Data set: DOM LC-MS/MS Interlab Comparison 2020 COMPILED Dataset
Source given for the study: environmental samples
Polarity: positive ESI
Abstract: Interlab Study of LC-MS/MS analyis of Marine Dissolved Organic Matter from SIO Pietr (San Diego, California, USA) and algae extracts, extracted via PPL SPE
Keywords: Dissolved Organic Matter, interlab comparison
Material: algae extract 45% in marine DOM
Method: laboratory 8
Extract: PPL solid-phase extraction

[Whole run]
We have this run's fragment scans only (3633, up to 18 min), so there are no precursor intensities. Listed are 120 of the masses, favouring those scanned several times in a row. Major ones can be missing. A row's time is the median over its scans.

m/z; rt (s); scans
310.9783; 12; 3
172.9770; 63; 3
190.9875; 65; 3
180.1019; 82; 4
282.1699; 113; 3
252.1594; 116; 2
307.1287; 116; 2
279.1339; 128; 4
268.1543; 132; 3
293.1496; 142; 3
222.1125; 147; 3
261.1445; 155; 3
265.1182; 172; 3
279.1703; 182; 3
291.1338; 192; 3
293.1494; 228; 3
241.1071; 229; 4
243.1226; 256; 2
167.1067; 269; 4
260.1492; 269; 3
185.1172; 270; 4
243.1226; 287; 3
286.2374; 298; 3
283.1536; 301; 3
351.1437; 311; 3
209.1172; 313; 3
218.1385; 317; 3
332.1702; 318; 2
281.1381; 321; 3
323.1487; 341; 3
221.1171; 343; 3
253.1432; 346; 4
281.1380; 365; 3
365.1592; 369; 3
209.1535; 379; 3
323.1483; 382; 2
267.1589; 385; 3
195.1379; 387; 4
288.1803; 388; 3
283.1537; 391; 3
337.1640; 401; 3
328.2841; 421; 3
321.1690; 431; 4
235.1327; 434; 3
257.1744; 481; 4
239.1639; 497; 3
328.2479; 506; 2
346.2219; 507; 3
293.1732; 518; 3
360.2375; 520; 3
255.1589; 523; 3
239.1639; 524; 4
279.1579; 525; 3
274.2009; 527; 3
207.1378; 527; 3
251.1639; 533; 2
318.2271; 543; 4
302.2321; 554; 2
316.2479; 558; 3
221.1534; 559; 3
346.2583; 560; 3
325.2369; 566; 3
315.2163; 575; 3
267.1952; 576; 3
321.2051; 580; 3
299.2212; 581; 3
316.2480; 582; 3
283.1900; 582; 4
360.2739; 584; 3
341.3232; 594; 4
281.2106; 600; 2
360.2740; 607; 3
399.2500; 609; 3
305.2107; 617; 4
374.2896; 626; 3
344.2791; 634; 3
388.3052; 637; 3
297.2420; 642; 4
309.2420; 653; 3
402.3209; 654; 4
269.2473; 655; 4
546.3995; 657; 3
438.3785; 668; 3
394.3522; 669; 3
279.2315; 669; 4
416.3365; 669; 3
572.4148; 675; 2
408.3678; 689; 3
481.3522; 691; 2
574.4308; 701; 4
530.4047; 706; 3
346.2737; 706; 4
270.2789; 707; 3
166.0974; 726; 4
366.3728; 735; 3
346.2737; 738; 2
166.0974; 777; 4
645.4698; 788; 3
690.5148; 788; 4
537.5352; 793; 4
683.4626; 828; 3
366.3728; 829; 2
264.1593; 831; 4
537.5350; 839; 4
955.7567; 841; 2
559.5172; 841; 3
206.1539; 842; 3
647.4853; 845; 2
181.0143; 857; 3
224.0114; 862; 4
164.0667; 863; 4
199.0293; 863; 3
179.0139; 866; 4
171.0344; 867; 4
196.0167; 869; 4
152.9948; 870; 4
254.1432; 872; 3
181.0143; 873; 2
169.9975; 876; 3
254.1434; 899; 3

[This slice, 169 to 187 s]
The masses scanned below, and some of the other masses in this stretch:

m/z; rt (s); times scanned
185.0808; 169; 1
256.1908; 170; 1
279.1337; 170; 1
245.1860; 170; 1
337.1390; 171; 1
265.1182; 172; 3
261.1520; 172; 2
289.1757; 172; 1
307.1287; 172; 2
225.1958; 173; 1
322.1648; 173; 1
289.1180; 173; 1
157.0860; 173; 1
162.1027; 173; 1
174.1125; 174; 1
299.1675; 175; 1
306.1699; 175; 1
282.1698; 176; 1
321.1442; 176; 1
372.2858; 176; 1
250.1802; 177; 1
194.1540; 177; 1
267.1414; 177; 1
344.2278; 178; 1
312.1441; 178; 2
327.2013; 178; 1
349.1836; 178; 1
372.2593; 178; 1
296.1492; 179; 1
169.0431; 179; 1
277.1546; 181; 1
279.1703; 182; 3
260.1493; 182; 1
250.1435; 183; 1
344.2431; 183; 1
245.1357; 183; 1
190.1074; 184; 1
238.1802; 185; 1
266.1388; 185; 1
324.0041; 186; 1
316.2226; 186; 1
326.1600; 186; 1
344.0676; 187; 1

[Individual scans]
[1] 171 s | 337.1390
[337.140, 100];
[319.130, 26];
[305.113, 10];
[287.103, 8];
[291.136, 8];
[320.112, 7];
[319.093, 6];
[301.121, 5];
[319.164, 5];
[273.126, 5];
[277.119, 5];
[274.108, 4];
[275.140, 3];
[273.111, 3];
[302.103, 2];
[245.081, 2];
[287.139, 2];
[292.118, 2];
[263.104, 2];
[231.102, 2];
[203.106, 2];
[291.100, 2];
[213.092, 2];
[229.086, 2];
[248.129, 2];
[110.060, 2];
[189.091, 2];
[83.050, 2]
Ion formula C16H21N2O6+; adduct and structure open.
Fragment ions: 337.140: C16H21N2O6+ precursor; 320.112: C16H18NO6+; 319.130: C16H19N2O5+; 305.113: C15H17N2O5+; 302.103: C16H16NO5+; 292.118: C15H18NO5+; 287.103: C15H15N2O4+; 277.119: C14H17N2O4+; 275.140: C15H19N2O3+; 274.108: C15H16NO4+; 263.104: C13H15N2O4+; 248.129: C14H18NO3+; 245.081: C14H13O4+; 231.102: C14H15O3+; 229.086: C14H13O3+; 213.092: C14H13O2+; 203.106: C13H15O2+; 189.091: C12H13O2+; 110.060: C6H8NO+; 83.050: C5H7O+

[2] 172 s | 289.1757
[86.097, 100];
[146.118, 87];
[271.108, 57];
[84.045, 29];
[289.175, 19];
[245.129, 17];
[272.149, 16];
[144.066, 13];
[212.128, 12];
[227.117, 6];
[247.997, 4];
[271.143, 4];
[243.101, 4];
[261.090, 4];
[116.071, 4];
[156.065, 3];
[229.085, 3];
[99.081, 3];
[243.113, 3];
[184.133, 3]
Tentative composition C13H25N2O5+.
Fragment ions: 289.175: C13H25N2O5+ precursor; 272.149: C13H22NO5+; 212.128: C11H18NO3+; 146.118: C7H16NO2+; 144.066: C6H10NO3+; 86.097: C5H12N+; 84.045: C4H6NO+

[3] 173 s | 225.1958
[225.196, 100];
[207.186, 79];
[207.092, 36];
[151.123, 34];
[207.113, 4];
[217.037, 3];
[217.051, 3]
Tentative composition C13H25N2O+. This spectrum alone may not be enough to confirm it.
Fragment ions: 225.196: C13H25N2O+ precursor; 207.186: C13H23N2+; 151.123: C9H15N2+

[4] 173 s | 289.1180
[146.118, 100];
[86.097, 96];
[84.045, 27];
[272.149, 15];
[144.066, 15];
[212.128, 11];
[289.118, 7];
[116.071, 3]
Tentative composition C15H17N2O4+.
Fragment ions: 289.118: C15H17N2O4+ precursor; 144.066: C6H10NO3+; 86.097: C5H12N+; 84.045: C4H6NO+

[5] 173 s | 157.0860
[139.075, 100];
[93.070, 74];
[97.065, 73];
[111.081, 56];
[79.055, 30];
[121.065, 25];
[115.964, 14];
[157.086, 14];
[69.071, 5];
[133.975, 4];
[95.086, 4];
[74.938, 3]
Ion formula C8H13O3+; adduct and structure open.
Fragment ions: 157.086: C8H13O3+ precursor; 139.075: C8H11O2+; 121.065: C8H9O+; 111.081: C7H11O+; 97.065: C6H9O+; 95.086: C7H11+; 93.070: C7H9+; 79.055: C6H7+; 69.071: C5H9+

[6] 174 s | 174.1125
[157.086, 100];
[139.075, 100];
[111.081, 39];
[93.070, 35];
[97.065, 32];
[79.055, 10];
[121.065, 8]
Level 3: related to the [M+NH4]+ ion of gamma-Octanolactone, CCCCC1CCC(=O)O1, with +O -H2 (+13.9793 Da). Likely C8H12O3, observed as [M+NH4]+. Suggests CH2 oxidized to a carbonyl. The link is tentative.
Fragment ions: 157.086: C8H13O3+; 139.075: C8H11O2+; 121.065: C8H9O+; 111.081: C7H11O+; 97.065: C6H9O+; 79.055: C6H7+

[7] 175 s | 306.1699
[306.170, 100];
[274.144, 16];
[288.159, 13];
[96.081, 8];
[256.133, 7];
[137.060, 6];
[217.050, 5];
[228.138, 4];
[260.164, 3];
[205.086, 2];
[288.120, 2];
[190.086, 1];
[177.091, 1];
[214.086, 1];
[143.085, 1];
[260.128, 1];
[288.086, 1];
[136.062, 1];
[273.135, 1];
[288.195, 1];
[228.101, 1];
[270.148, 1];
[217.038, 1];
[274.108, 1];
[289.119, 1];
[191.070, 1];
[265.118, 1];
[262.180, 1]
C17H24NO4+; most likely C17H23NO4 as [M+H]+. No structure assigned.
Fragment ions: 306.170: C17H24NO4+ precursor; 288.159: C17H22NO3+; 274.144: C16H20NO3+; 270.148: C17H20NO2+; 262.180: C16H24NO2+; 260.128: C15H18NO3+; 256.133: C16H18NO2+; 228.138: C15H18NO+; 205.086: C12H13O3+; 191.070: C11H11O3+; 190.086: C11H12NO2+; 177.091: C11H13O2+; 143.085: C11H11+; 137.060: C8H9O2+; 136.062: C4H10NO4+; 96.081: C6H10N+

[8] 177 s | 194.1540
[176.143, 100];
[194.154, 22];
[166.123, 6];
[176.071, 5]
C12H20NO+; most likely C12H19NO as [M+H]+. No structure assigned.
Candidates for C12H19NO [M+H]+, with the chance of each: Etafedrine, CCN(C)C(C)C(O)c1ccccc1: 15%; 2-(methylamino)-1-(4-propan-2-ylphenyl)ethanol, CNCC(O)c1ccc(C(C)C)cc1: 6%; 2-(butylamino)-1-phenylethanol, CCCCNCC(O)c1ccccc1: 3%; other: 76%
Fragment ions: 194.154: C12H20NO+ precursor; 176.143: C12H18N+; 166.123: C10H16NO+

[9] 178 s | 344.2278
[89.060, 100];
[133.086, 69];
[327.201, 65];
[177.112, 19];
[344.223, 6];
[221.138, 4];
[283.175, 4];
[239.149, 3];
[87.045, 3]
[M+NH4]+ of C14H30O8: heptaethylene glycol, OCCOCCOCCOCCOCCOCCOCCO.
Candidates for C14H30O8 [M+NH4]+, with the chance of each: heptaethylene glycol, OCCOCCOCCOCCOCCOCCOCCO: 96%; other: 4%
Fragment ions: 327.201: C14H31O8+; 177.112: C8H17O4+ (*CCOCCOCCOCCO); 133.086: C6H13O3+ (*CCOCCOCCO); 89.060: C4H9O2+ (*CCOCCO)

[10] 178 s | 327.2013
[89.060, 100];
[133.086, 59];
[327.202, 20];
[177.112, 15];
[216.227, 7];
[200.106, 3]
Comes out with scan 9, and together they fit one molecule, C14H30O8, as [M+NH4]+ there and [M+H]+ here. That would make the ion C14H31O8+.
Fragment ions: 327.202: C14H31O8+ precursor; 177.112: C8H17O4+; 133.086: C6H13O3+; 89.060: C4H9O2+

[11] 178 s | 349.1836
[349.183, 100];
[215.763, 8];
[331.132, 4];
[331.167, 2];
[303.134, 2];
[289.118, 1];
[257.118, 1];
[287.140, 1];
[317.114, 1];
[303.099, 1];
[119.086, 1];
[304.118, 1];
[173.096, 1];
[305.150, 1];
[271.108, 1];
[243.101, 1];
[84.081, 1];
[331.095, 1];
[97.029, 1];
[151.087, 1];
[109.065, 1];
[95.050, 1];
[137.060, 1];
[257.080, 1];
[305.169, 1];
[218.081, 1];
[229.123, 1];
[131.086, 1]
Elutes with scan 9, and the two masses fit one molecule, C14H30O8, as [M+NH4]+ there and [M+Na]+ here. The ion is then C14H30NaO8+.

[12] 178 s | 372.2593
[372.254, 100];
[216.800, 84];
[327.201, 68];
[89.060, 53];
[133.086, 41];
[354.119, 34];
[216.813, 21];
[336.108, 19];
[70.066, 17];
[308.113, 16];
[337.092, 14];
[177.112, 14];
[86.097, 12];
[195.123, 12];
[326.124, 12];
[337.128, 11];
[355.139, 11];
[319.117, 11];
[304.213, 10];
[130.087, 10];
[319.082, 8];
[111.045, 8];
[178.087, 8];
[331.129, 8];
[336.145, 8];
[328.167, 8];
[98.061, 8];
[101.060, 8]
Ion formula C16H38NO8+; adduct and structure open. A better scan would help confirm this.

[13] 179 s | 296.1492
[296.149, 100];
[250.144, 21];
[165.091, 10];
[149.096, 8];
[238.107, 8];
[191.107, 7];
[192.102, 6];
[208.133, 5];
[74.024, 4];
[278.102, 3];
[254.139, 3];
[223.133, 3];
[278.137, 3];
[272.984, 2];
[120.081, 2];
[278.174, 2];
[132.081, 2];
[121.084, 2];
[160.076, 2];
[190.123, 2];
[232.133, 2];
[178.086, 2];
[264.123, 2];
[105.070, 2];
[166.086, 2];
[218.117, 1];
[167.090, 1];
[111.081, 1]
C15H22NO5+; most likely C15H21NO5 as [M+H]+. No structure assigned.
Fragment ions: 296.149: C15H22NO5+ precursor; 264.123: C14H18NO4+; 254.139: C13H20NO4+; 250.144: C14H20NO3+; 238.107: C12H16NO4+; 232.133: C14H18NO2+; 223.133: C13H19O3+; 218.117: C13H16NO2+; 208.133: C12H18NO2+; 192.102: C11H14NO2+; 191.107: C12H15O2+; 190.123: C12H16NO+; 178.086: C10H12NO2+; 166.086: C9H12NO2+; 165.091: C10H13O2+; 160.076: C10H10NO+; 149.096: C10H13O+; 132.081: C9H10N+; 120.081: C8H10N+; 111.081: C7H11O+; 105.070: C8H9+; 74.024: C2H4NO2+

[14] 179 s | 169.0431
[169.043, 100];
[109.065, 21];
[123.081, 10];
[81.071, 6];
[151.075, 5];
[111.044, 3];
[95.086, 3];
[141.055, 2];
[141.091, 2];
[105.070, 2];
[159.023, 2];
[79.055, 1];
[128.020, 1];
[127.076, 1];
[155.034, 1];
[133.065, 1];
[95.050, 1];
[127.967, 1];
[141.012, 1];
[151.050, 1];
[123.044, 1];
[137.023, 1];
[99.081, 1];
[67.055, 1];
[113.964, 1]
Low-mass fragments fit 109.065 C7H9O+, 105.070 C8H9+, 95.050 C6H7O+, 81.071 C6H9+, 79.055 C6H7+.

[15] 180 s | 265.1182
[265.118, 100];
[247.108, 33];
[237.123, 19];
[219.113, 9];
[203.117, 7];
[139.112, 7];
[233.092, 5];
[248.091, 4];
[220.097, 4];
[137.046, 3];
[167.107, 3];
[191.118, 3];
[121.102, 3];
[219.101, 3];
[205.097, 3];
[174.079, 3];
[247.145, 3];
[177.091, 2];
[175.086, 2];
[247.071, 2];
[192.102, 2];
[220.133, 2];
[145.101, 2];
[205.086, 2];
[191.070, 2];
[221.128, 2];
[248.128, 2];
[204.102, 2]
C13H17N2O4+; most likely C13H16N2O4 as [M+H]+. No structure assigned.
Fragment ions: 265.118: C13H17N2O4+ precursor; 248.091: C13H14NO4+; 247.108: C13H15N2O3+; 237.123: C12H17N2O3+; 233.092: C12H13N2O3+; 221.128: C12H17N2O2+; 220.097: C12H14NO3+; 219.113: C12H15N2O2+; 205.097: C11H13N2O2+; 205.086: C12H13O3+; 204.102: C12H14NO2+; 203.117: C12H15N2O+; 192.102: C11H14NO2+; 191.118: C11H15N2O+; 191.070: C11H11O3+; 177.091: C11H13O2+; 175.086: C10H11N2O+; 167.107: C10H15O2+; 145.101: C11H13+; 139.112: C9H15O+; 121.102: C9H13+

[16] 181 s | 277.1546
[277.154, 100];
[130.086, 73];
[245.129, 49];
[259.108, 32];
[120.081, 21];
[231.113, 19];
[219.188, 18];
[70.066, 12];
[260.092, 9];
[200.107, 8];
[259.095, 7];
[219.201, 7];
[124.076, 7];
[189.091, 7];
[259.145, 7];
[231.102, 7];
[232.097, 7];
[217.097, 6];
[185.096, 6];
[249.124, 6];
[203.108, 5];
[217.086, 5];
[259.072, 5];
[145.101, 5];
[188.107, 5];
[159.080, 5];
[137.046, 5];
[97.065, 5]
C15H21N2O3+; most likely C15H20N2O3 as [M+H]+. No structure assigned.
Fragment ions: 277.154: C15H21N2O3+ precursor; 259.145: C15H19N2O2+; 249.124: C13H17N2O3+; 245.129: C14H17N2O2+; 232.097: C13H14NO3+; 231.113: C13H15N2O2+; 231.102: C14H15O3+; 217.097: C12H13N2O2+; 217.086: C13H13O3+; 203.108: C13H15O2+; 200.107: C13H14NO+; 189.091: C12H13O2+; 188.107: C12H14NO+; 185.096: C13H13O+; 159.080: C11H11O+; 145.101: C11H13+; 130.086: C6H12NO2+; 124.076: C7H10NO+; 120.081: C8H10N+; 97.065: C6H9O+; 70.066: C4H8N+

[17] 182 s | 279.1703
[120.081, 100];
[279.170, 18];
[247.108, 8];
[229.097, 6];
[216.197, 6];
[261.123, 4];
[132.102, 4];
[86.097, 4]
Tentatively H-Phe-Leu-OH, CC(C)CC(NC(=O)C(N)Cc1ccccc1)C(=O)O or a related isomer (C15H22N2O3, [M+H]+). Class: Carboxylic acids and derivatives.
Fragment ions: 279.170: C15H23N2O3+ precursor; 120.081: C8H10N+

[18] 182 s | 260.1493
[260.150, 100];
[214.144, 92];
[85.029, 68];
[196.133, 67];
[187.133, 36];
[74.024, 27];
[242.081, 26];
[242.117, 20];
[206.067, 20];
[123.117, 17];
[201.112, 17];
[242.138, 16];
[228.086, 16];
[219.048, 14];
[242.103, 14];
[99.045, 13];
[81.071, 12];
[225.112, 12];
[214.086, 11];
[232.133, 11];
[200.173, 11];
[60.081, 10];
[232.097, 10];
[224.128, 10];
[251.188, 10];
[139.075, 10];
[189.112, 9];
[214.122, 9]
Fragments are those of a acylcarnitine. Mass fits CAR 5:1;O, C12H21NO5, as [M+H]+.
Fragment ions: 260.150: C12H22NO5+ precursor; 242.138: C12H20NO4+; 225.112: C12H17O4+; 224.128: C12H18NO3+; 214.144: C11H20NO3+; 201.112: C10H17O4+; 196.133: C11H18NO2+; 189.112: C9H17O4+; 187.133: C10H19O3+; 139.075: C8H11O2+; 123.117: C9H15+; 99.045: C5H7O2+; 85.029: C4H5O2+; 81.071: C6H9+; 74.024: C2H4NO2+; 60.081: C3H10N+

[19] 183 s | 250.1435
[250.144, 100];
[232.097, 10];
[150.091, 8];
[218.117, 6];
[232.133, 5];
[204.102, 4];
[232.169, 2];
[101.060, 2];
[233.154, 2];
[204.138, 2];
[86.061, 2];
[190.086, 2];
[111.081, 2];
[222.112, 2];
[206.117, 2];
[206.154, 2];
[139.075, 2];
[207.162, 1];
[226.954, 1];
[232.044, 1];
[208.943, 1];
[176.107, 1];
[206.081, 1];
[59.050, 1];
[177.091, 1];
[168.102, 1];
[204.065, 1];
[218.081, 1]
Ion formula C14H20NO3+; adduct and structure open.
Fragment ions: 250.144: C14H20NO3+ precursor; 232.133: C14H18NO2+; 222.112: C12H16NO3+; 218.117: C13H16NO2+; 206.154: C13H20NO+; 206.117: C12H16NO2+; 206.081: C11H12NO3+; 204.138: C13H18NO+; 204.102: C12H14NO2+; 190.086: C11H12NO2+; 177.091: C11H13O2+; 176.107: C11H14NO+; 168.102: C9H14NO2+; 150.091: C9H12NO+; 139.075: C8H11O2+; 111.081: C7H11O+; 101.060: C5H9O2+; 86.061: C4H8NO+; 59.050: C3H7O+

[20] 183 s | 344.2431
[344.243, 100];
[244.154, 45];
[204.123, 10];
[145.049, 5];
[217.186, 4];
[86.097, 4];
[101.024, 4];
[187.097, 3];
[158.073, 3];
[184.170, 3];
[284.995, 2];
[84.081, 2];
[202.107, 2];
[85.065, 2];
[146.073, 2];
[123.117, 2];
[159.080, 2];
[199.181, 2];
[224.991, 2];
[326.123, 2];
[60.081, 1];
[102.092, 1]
C18H34NO5+; most likely C18H33NO5 as [M+H]+. No structure assigned.
Candidates for C18H33NO5 [M+H]+, with the chance of each: CC(C)OC(=O)CCC(=O)OCCN1C(C)(C)CC(O)CC1(C)C (in silico): 8%; COC(C)C(=O)CCC(=O)OCCN1C(C)(C)CC(O)CC1(C)C: 6%; CCCOC(=O)CCC(=O)OCCN1C(C)(C)CC(O)CC1(C)C (in silico): 4%; other: 82%
Fragment ions: 344.243: C18H34NO5+ precursor; 244.154: C12H22NO4+; 204.123: C9H18NO4+; 202.107: C9H16NO4+; 187.097: C9H15O4+; 184.170: C11H22NO+; 145.049: C6H9O4+; 123.117: C9H15+; 101.024: C4H5O3+; 86.097: C5H12N+; 85.065: C5H9O+; 84.081: C5H10N+

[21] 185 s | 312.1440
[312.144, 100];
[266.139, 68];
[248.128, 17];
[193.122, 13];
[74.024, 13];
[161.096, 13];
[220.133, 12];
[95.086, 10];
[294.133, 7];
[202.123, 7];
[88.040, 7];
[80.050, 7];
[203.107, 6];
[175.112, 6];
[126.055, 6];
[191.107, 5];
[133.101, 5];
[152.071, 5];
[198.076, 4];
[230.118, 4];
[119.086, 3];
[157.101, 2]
Neutral formula C15H21NO6 ([M+H]+); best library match 3-Pyrrolidineacetic acid, 2-carboxy-4-[(1Z,3E,5R)-5-carboxy-1-methyl-1,3-hexadien-1-yl]-, (2S,3S,4S)-, SMILES C1(C(C)=CC=CC(C)C(=O)O)CNC(C(=O)O)C1CC(=O)O.
Fragment ions: 312.144: C15H22NO6+ precursor; 294.133: C15H20NO5+; 266.139: C14H20NO4+; 248.128: C14H18NO3+; 230.118: C14H16NO2+; 220.133: C13H18NO2+; 203.107: C13H15O2+; 202.123: C13H16NO+; 198.076: C9H12NO4+; 193.122: C12H17O2+; 191.107: C12H15O2+; 175.112: C12H15O+; 161.096: C11H13O+; 157.101: C12H13+; 152.071: C8H10NO2+; 133.101: C10H13+; 126.055: C6H8NO2+; 119.086: C9H11+; 95.086: C7H11+; 88.040: C3H6NO2+; 80.050: C5H6N+; 74.024: C2H4NO2+

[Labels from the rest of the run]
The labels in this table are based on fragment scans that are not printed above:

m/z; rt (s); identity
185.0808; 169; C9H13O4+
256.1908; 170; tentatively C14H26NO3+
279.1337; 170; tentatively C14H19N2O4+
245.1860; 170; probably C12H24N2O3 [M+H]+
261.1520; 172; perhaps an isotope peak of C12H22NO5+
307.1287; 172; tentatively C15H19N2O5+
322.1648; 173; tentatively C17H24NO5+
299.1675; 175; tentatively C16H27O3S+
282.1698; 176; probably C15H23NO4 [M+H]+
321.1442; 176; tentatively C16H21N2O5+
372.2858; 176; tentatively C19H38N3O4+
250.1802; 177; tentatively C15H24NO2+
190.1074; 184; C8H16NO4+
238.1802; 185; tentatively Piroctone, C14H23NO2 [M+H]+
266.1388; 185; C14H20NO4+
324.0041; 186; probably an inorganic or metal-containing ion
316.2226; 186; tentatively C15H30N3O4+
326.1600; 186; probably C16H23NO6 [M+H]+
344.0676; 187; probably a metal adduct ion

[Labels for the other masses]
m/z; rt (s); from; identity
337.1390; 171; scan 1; C16H21N2O6+
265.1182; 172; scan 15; probably C13H16N2O4 [M+H]+
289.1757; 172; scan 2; tentatively C13H25N2O5+
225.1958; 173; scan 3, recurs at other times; tentatively C13H25N2O+ (perhaps background, or a peak's tail)
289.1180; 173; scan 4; tentatively C15H17N2O4+
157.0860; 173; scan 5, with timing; probably [M+H]+ of the molecule that gives 174.1125 (C8H12O3)
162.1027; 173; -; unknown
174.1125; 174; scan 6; probably C8H12O3 [M+NH4]+
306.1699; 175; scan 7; probably C17H23NO4 [M+H]+
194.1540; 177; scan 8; probably C12H19NO [M+H]+
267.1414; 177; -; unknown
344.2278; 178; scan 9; heptaethylene glycol, C14H30O8 [M+NH4]+, usually a lab contaminant
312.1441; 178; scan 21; putatively 3-Pyrrolidineacetic acid, 2-carboxy-4-[(1Z,3E,5R)-5-carboxy-1-methyl-1,3-hexadien-1-yl]-, (2S,3S,4S)-, C15H21NO6 [M+H]+
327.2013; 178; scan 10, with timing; probably [M+H]+ of the molecule that gives 344.2278 (heptaethylene glycol), usually a lab contaminant
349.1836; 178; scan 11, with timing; probably [M+Na]+ of the molecule that gives 344.2278 (heptaethylene glycol), usually a lab contaminant
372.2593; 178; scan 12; probably C16H38NO8+
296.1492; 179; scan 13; probably C15H21NO5 [M+H]+
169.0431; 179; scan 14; unknown
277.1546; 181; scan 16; probably C15H20N2O3 [M+H]+
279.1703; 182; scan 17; tentatively H-Phe-Leu-OH or an isomer, C15H22N2O3 [M+H]+
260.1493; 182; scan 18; CAR 5:1;O, C12H21NO5 [M+H]+
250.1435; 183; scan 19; C14H20NO3+
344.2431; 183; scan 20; probably C18H33NO5 [M+H]+
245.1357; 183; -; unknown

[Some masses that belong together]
- At 174 s, 2 masses probably come from one molecule, C8H12O3: 174.1125 [M+NH4]+ and 157.0860 [M+H]+.
- At 178 s, 3 masses probably come from one molecule, heptaethylene glycol (C14H30O8), usually a lab contaminant: 344.2278 [M+NH4]+, 327.2013 [M+H]+ and 349.1836 [M+Na]+.